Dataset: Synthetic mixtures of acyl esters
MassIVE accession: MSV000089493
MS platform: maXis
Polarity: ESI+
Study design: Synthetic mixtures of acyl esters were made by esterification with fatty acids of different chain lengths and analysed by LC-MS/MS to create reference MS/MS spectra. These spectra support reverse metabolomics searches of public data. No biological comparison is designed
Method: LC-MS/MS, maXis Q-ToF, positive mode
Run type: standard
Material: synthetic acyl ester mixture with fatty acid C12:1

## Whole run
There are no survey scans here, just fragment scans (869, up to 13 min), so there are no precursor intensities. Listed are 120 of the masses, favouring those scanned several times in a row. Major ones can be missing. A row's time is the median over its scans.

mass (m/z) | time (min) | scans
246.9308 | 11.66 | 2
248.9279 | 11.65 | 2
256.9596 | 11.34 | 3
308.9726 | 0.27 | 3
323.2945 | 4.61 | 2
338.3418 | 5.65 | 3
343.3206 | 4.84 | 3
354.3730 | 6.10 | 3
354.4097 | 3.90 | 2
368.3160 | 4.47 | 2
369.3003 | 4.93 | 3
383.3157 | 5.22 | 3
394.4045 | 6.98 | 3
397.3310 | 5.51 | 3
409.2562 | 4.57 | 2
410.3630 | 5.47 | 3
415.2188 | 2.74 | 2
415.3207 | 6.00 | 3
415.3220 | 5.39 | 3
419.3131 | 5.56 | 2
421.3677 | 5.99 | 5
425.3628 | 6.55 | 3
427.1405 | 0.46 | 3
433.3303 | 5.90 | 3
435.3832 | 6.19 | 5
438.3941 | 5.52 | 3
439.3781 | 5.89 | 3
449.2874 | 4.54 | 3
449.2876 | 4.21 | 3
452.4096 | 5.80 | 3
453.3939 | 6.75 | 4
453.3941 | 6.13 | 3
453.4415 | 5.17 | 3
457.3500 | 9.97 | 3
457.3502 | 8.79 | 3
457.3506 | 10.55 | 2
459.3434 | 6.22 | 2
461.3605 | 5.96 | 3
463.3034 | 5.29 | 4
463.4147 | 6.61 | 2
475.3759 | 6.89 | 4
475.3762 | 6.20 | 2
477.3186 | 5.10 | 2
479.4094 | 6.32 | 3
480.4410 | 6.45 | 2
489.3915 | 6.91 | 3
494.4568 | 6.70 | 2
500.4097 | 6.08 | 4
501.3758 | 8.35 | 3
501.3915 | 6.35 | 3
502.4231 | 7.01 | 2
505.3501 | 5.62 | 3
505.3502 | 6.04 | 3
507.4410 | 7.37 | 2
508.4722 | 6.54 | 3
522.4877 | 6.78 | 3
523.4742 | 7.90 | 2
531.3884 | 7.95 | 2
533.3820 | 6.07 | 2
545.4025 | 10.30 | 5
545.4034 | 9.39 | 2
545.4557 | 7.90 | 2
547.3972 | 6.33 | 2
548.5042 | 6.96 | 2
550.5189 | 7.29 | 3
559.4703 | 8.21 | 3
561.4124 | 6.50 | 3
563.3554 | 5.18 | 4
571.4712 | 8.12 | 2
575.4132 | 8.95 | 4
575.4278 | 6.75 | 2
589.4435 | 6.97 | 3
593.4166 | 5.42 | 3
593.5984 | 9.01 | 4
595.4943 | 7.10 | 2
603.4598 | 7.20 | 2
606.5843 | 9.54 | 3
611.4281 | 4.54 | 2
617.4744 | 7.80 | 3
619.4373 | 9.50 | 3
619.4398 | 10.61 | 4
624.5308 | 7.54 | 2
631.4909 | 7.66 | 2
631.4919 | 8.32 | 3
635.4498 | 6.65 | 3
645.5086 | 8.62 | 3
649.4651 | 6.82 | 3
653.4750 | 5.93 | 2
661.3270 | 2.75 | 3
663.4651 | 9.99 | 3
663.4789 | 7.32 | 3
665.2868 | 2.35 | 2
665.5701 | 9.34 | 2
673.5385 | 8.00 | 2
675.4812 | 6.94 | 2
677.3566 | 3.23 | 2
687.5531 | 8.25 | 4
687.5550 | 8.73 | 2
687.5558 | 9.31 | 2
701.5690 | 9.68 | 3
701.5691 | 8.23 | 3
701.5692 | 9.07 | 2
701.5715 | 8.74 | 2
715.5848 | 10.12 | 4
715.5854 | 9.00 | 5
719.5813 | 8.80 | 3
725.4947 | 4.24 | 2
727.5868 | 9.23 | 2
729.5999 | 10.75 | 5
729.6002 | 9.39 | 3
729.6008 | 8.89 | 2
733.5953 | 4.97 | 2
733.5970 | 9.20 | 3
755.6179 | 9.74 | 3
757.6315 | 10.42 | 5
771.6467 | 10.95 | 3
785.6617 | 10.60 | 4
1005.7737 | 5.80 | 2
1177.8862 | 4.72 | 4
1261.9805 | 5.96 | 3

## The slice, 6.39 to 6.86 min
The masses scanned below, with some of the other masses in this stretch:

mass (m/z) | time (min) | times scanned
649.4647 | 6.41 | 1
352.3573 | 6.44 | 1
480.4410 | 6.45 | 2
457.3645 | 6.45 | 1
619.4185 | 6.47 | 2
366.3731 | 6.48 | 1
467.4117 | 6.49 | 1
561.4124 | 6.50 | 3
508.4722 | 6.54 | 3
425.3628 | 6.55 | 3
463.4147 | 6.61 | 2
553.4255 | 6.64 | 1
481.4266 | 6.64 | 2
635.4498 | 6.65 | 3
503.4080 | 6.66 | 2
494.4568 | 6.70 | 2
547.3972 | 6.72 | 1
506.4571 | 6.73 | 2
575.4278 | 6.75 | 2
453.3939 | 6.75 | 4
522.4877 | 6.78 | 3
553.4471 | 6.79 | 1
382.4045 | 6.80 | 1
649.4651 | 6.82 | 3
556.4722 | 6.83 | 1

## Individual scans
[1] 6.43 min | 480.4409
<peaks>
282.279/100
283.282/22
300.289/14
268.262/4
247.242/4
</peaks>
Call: C30H58NO3+; most likely C30H57NO3 as [M+H]+. No structure assigned. Estimated probability 0.74.
Peak assignments:
300.289 = C18H38NO2+
282.279 = C18H36NO+
268.262 = C17H34NO+
247.242 = C18H31+

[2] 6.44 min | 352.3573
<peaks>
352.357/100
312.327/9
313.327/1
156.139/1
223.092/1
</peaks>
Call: The ion is C23H46NO+.

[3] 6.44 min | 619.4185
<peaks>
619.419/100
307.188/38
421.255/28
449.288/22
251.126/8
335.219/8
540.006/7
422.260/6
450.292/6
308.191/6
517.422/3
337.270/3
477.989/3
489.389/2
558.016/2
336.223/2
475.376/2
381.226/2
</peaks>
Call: Best ion formula, uncertain: C34H60NaO8+. Estimated probability 0.57.
Peak assignments:
619.419 = C34H60NaO8+ precursor
489.389 = C29H54NaO4+
449.288 = C26H41O6+
381.226 = C21H33O6+
337.270 = C19H38NaO3+
335.219 = C18H32NaO4+
307.188 = C16H28NaO4+
251.126 = C14H19O4+

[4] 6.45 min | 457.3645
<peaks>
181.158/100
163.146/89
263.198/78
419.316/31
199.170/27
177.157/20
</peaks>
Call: The ion is C28H50NaO3+. This ion alone may not settle the call. Estimated probability 0.91.
Peak assignments:
181.158 = C12H21O+

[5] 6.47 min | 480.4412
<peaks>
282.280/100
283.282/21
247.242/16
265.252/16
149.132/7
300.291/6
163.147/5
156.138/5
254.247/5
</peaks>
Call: Best ion formula, uncertain: C30H58NO3+.

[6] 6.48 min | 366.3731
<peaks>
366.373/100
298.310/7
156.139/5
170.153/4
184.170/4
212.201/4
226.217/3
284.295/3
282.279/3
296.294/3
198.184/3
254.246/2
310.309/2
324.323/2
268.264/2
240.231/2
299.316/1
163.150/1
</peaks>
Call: C24H48NO+; most likely C24H47NO as [M+H]+. No structure assigned. Estimated probability 0.94. Class: Fatty Acyls.
Peak assignments:
366.373 = C24H48NO+ precursor
310.309 = C20H40NO+ (loss of C4H8)
298.310 = C19H40NO+ (loss of C5H8)
296.294 = C19H38NO+ (loss of C5H10)
284.295 = C18H38NO+ (loss of C6H10)
282.279 = C18H36NO+ (loss of C6H12)
254.246 = C16H32NO+
240.231 = C15H30NO+
198.184 = C12H24NO+
184.170 = C11H22NO+
170.153 = C10H20NO+

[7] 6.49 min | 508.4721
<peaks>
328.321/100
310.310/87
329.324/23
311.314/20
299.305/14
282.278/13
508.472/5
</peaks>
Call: Candidate ion formulas, none certain: C32H62NO3+ 0.76. Assuming C32H62NO3+: fragment formulas: 328.321 C20H42NO2+, 310.310 C20H40NO+, 282.278 C18H36NO+.

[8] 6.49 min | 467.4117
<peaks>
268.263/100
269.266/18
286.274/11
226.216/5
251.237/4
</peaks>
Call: Best ion formula, uncertain: C29H55O4+. A better scan would help confirm this.

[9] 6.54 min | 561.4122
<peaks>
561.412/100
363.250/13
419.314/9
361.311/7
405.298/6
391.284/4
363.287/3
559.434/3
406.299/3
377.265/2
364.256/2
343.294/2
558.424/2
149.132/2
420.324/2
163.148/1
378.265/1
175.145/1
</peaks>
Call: Fragments with one fitting formula: 163.148 C12H19+, 149.132 C11H17+.

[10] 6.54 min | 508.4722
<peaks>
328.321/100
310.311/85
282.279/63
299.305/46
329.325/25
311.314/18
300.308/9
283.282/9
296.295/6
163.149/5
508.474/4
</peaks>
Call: Candidate ion formulas, none certain: C32H62NO3+ 0.82. Assuming C32H62NO3+: assigned ions: 328.321 C20H42NO2+, 310.311 C20H40NO+, 296.295 C19H38NO+, 282.279 C18H36NO+.

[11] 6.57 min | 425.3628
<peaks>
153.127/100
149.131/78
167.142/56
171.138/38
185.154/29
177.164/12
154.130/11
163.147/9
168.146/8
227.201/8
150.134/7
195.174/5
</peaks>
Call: C26H49O4+; most likely C26H48O4 as [M+H]+. No structure assigned. Estimated probability 0.99. Class: Fatty Acyls.
Possible structures for C26H48O4 [M+H]+ (probability):
CCCCC=CCCCCCCCCC(=O)OC(CCCCCCCC)CC(=O)O: 0.28
C=CCCCCCCCCCC(=O)OC(CCCCCCCCCCCC)C(=O)O: 0.13
C=CCCCCCCCCC(=O)OC(CCCCCCCCCCCC)CC(=O)O (in silico): 0.07
3-[(Z)-tetradec-7-enoyl]oxydodecanoic acid, CCCCCCC=CCCCCCC(=O)OC(CCCCCCCCC)CC(=O)O: 0.05
none of these: 0.47
Peak assignments:
195.174 = C13H23O+
177.164 = C13H21+
171.138 = C10H19O2+
167.142 = C11H19O+
163.147 = C12H19+
153.127 = C10H17O+
149.131 = C11H17+

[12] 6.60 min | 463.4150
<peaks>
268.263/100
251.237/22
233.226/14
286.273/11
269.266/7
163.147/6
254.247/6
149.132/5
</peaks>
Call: Best ion formula, uncertain: C30H55O3+. A better scan would help confirm this. Some main peaks are unassigned, so the spectrum may be mixed.

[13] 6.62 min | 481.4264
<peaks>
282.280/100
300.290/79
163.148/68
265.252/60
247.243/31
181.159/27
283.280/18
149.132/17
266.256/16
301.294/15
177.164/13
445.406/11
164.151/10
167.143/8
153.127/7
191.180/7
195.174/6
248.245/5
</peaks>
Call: The ion is C30H57O4+. Some main peaks are unassigned, so the spectrum may be mixed.

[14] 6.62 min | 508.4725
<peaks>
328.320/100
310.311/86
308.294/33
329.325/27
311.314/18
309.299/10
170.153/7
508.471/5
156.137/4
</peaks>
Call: Candidate ion formulas, none certain: C32H62NO3+ 0.86. Assuming C32H62NO3+: assigned ions: 328.320 C20H42NO2+, 310.311 C20H40NO+, 308.294 C20H38NO+, 170.153 C10H20NO+, 156.137 C9H18NO+.

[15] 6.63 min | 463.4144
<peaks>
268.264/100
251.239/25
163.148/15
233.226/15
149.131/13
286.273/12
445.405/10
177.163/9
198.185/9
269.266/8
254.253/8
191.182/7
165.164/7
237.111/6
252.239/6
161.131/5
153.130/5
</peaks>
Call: The ion is C30H55O3+. A better scan would help confirm this. Some main peaks are unassigned, so the spectrum may be mixed.

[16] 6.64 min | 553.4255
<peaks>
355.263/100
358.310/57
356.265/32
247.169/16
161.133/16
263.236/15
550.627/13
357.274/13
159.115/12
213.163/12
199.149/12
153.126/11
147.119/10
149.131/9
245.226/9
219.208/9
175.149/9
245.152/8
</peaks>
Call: Best ion formula, uncertain: C36H57O4+. Estimated probability 0.83.
Peak assignments:
355.263 = C24H35O2+
263.236 = C18H31O+
247.169 = C16H23O2+
245.226 = C18H29+
245.152 = C16H21O2+
213.163 = C16H21+
161.133 = C12H17+
159.115 = C12H15+
149.131 = C11H17+

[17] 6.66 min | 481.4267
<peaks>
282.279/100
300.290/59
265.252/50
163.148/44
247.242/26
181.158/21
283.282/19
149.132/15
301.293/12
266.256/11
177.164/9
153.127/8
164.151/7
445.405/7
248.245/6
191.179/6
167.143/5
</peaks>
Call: The ion is C30H57O4+.

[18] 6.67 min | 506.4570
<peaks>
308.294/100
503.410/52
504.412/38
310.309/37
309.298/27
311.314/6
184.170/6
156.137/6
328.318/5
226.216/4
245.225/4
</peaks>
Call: C32H60NO3+; most likely C32H59NO3 as [M+H]+. No structure assigned. Estimated probability 0.81. Class: Fatty Acyls. A better scan would help confirm this.
Peak assignments:
328.318 = C20H42NO2+
310.309 = C20H40NO+
308.294 = C20H38NO+
245.225 = C18H29+
226.216 = C14H28NO+
184.170 = C11H22NO+
156.137 = C9H18NO+

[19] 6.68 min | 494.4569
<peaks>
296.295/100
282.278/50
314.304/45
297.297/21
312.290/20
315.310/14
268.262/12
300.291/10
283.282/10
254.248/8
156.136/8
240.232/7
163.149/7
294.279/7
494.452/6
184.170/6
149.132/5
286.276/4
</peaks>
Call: Best ion formula, uncertain: C31H60NO3+. Estimated probability 0.77.
Peak assignments:
494.452 = C31H60NO3+ precursor
314.304 = C19H40NO2+
296.295 = C19H38NO+
294.279 = C19H36NO+
282.278 = C18H36NO+
268.262 = C17H34NO+
254.248 = C16H32NO+
240.232 = C15H30NO+
149.132 = C11H17+

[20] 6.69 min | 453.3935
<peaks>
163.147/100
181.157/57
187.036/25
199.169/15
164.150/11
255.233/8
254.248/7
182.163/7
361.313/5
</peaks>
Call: [M+H]+ of C28H52O4; a weak lead is 3-[(Z)-dodec-5-enoyl]oxyhexadecanoic acid, CCCCCCC=CCCCC(=O)OC(CCCCCCCCCCCCC)CC(=O)O or something close to it. Estimated probability 0.60. Class: Fatty Acyls.
Peak assignments:
199.169 = C12H23O2+
181.157 = C12H21O+
163.147 = C12H19+

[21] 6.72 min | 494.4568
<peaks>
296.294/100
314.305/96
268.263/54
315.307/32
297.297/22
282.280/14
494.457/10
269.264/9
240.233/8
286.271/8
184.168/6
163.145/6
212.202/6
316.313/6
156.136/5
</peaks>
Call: Best ion formula, uncertain: C31H60NO3+. Estimated probability 0.77.
Peak assignments:
494.457 = C31H60NO3+ precursor
314.305 = C19H40NO2+
296.294 = C19H38NO+
268.263 = C17H34NO+
184.168 = C11H22NO+

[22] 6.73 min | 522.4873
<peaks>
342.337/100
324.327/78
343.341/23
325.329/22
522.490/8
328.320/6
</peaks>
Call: Best ion formula, uncertain: C33H64NO3+. A better scan would help confirm this.

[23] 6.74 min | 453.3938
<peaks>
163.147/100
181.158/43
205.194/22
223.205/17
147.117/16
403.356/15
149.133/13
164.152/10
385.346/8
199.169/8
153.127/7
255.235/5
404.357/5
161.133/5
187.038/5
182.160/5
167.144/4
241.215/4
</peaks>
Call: C28H53O4+; most likely C28H52O4 as [M+H]+. No structure assigned. Estimated probability 0.98. Class: Fatty Acyls.
Possible structures for C28H52O4 [M+H]+ (probability):
C=CCCCCCCCCCC(=O)OC(CCCCCCCCCCCCC)CC(=O)O (in silico): 0.09
C=CCCCCCCCCCC(=O)OC(CCCCCCCCCCCCCC)C(=O)O (in silico): 0.04
none of these: 0.87
Peak assignments:
403.356 = C27H47O2+
385.346 = C27H45O+
241.215 = C15H29O2+
223.205 = C15H27O+
205.194 = C15H25+
199.169 = C12H23O2+
181.158 = C12H21O+
163.147 = C12H19+
153.127 = C10H17O+
149.133 = C11H17+

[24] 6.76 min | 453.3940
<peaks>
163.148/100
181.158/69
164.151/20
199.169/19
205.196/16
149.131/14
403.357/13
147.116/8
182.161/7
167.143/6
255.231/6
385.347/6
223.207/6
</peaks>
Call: C28H53O4+; most likely C28H52O4 as [M+H]+. No structure assigned. Estimated probability 0.99. Class: Fatty Acyls.
Possible structures for C28H52O4 [M+H]+ (probability):
C=CCCCCCCCCCC(=O)OC(CCCCCCCCCCCCC)CC(=O)O (in silico): 0.09
C=CCCCCCCCCCC(=O)OC(CCCCCCCCCCCCCC)C(=O)O (in silico): 0.04
none of these: 0.87
Peak assignments:
403.357 = C27H47O2+
385.347 = C27H45O+
255.231 = C16H31O2+
199.169 = C12H23O2+
181.158 = C12H21O+
167.143 = C11H19O+
163.148 = C12H19+
149.131 = C11H17+
147.116 = C11H15+

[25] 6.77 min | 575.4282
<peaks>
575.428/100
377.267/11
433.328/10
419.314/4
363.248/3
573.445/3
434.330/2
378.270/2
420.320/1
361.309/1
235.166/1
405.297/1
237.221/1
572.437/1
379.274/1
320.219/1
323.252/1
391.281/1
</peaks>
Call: Best ion formula, uncertain: C33H60NaO6+. Estimated probability 0.65.
Peak assignments:
575.428 = C33H60NaO6+ precursor
419.314 = C26H43O4+
405.297 = C23H42NaO4+
391.281 = C22H40NaO4+
377.267 = C23H37O4+
363.248 = C20H36NaO4+
361.309 = C24H41O2+
237.221 = C16H29O+
235.166 = C13H24NaO2+

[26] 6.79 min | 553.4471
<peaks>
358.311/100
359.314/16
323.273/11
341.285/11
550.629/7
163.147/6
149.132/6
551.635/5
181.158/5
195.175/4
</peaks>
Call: Fragments with one fitting formula: 163.147 C12H19+, 149.132 C11H17+.

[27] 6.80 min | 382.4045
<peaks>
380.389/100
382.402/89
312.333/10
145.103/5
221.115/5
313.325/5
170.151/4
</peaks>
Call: Best ion formula, uncertain: C25H52NO+. A better scan would help confirm this.

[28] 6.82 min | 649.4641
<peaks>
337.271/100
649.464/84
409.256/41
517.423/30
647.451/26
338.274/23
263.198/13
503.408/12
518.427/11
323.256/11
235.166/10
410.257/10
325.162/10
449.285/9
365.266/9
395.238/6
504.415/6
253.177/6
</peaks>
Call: Best ion formula, uncertain: C36H66NaO8+. This ion alone may not settle the call. Estimated probability 0.75.
Peak assignments:
649.464 = C36H66NaO8+ precursor
503.408 = C32H55O4+
449.285 = C24H42NaO6+
395.238 = C20H36NaO6+
365.266 = C20H38NaO4+
337.271 = C19H38NaO3+
325.162 = C15H26NaO6+
263.198 = C15H28NaO2+
253.177 = C13H26NaO3+
235.166 = C13H24NaO2+

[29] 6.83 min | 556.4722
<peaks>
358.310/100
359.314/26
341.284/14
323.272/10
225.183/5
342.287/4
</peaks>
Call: Best ion formula, uncertain: C36H62NO3+. Estimated probability 0.55.
Peak assignments:
358.310 = C24H40NO+
323.272 = C24H35+
225.183 = C14H25O2+

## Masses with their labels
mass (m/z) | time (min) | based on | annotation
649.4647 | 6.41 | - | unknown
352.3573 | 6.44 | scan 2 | probably C23H46NO+
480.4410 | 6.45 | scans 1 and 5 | probably C30H57NO3 [M+H]+
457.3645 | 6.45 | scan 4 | probably C28H50NaO3+
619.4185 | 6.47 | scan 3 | tentatively C34H60NaO8+
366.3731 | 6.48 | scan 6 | probably C24H47NO [M+H]+
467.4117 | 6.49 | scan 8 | tentatively C29H55O4+
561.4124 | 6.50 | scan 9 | unknown
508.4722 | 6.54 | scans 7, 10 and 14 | unknown
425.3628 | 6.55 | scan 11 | probably C26H48O4 [M+H]+
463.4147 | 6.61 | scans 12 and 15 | tentatively C30H55O3+ (the spectrum may be mixed)
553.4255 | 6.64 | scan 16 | tentatively C36H57O4+
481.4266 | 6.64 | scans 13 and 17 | probably C30H57O4+ (the spectrum may be mixed)
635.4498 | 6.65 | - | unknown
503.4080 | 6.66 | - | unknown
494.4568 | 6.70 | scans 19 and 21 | tentatively C31H60NO3+
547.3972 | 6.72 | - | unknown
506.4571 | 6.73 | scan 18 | probably C32H59NO3 [M+H]+
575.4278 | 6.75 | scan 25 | tentatively C33H60NaO6+
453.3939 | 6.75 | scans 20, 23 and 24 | tentatively 3-[(Z)-dodec-5-enoyl]oxyhexadecanoic acid or an isomer, C28H52O4 [M+H]+
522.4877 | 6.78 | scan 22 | tentatively C33H64NO3+
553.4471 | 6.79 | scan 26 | unknown
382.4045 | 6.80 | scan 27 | tentatively C25H52NO+
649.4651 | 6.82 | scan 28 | tentatively C36H66NaO8+
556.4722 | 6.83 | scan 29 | tentatively C36H62NO3+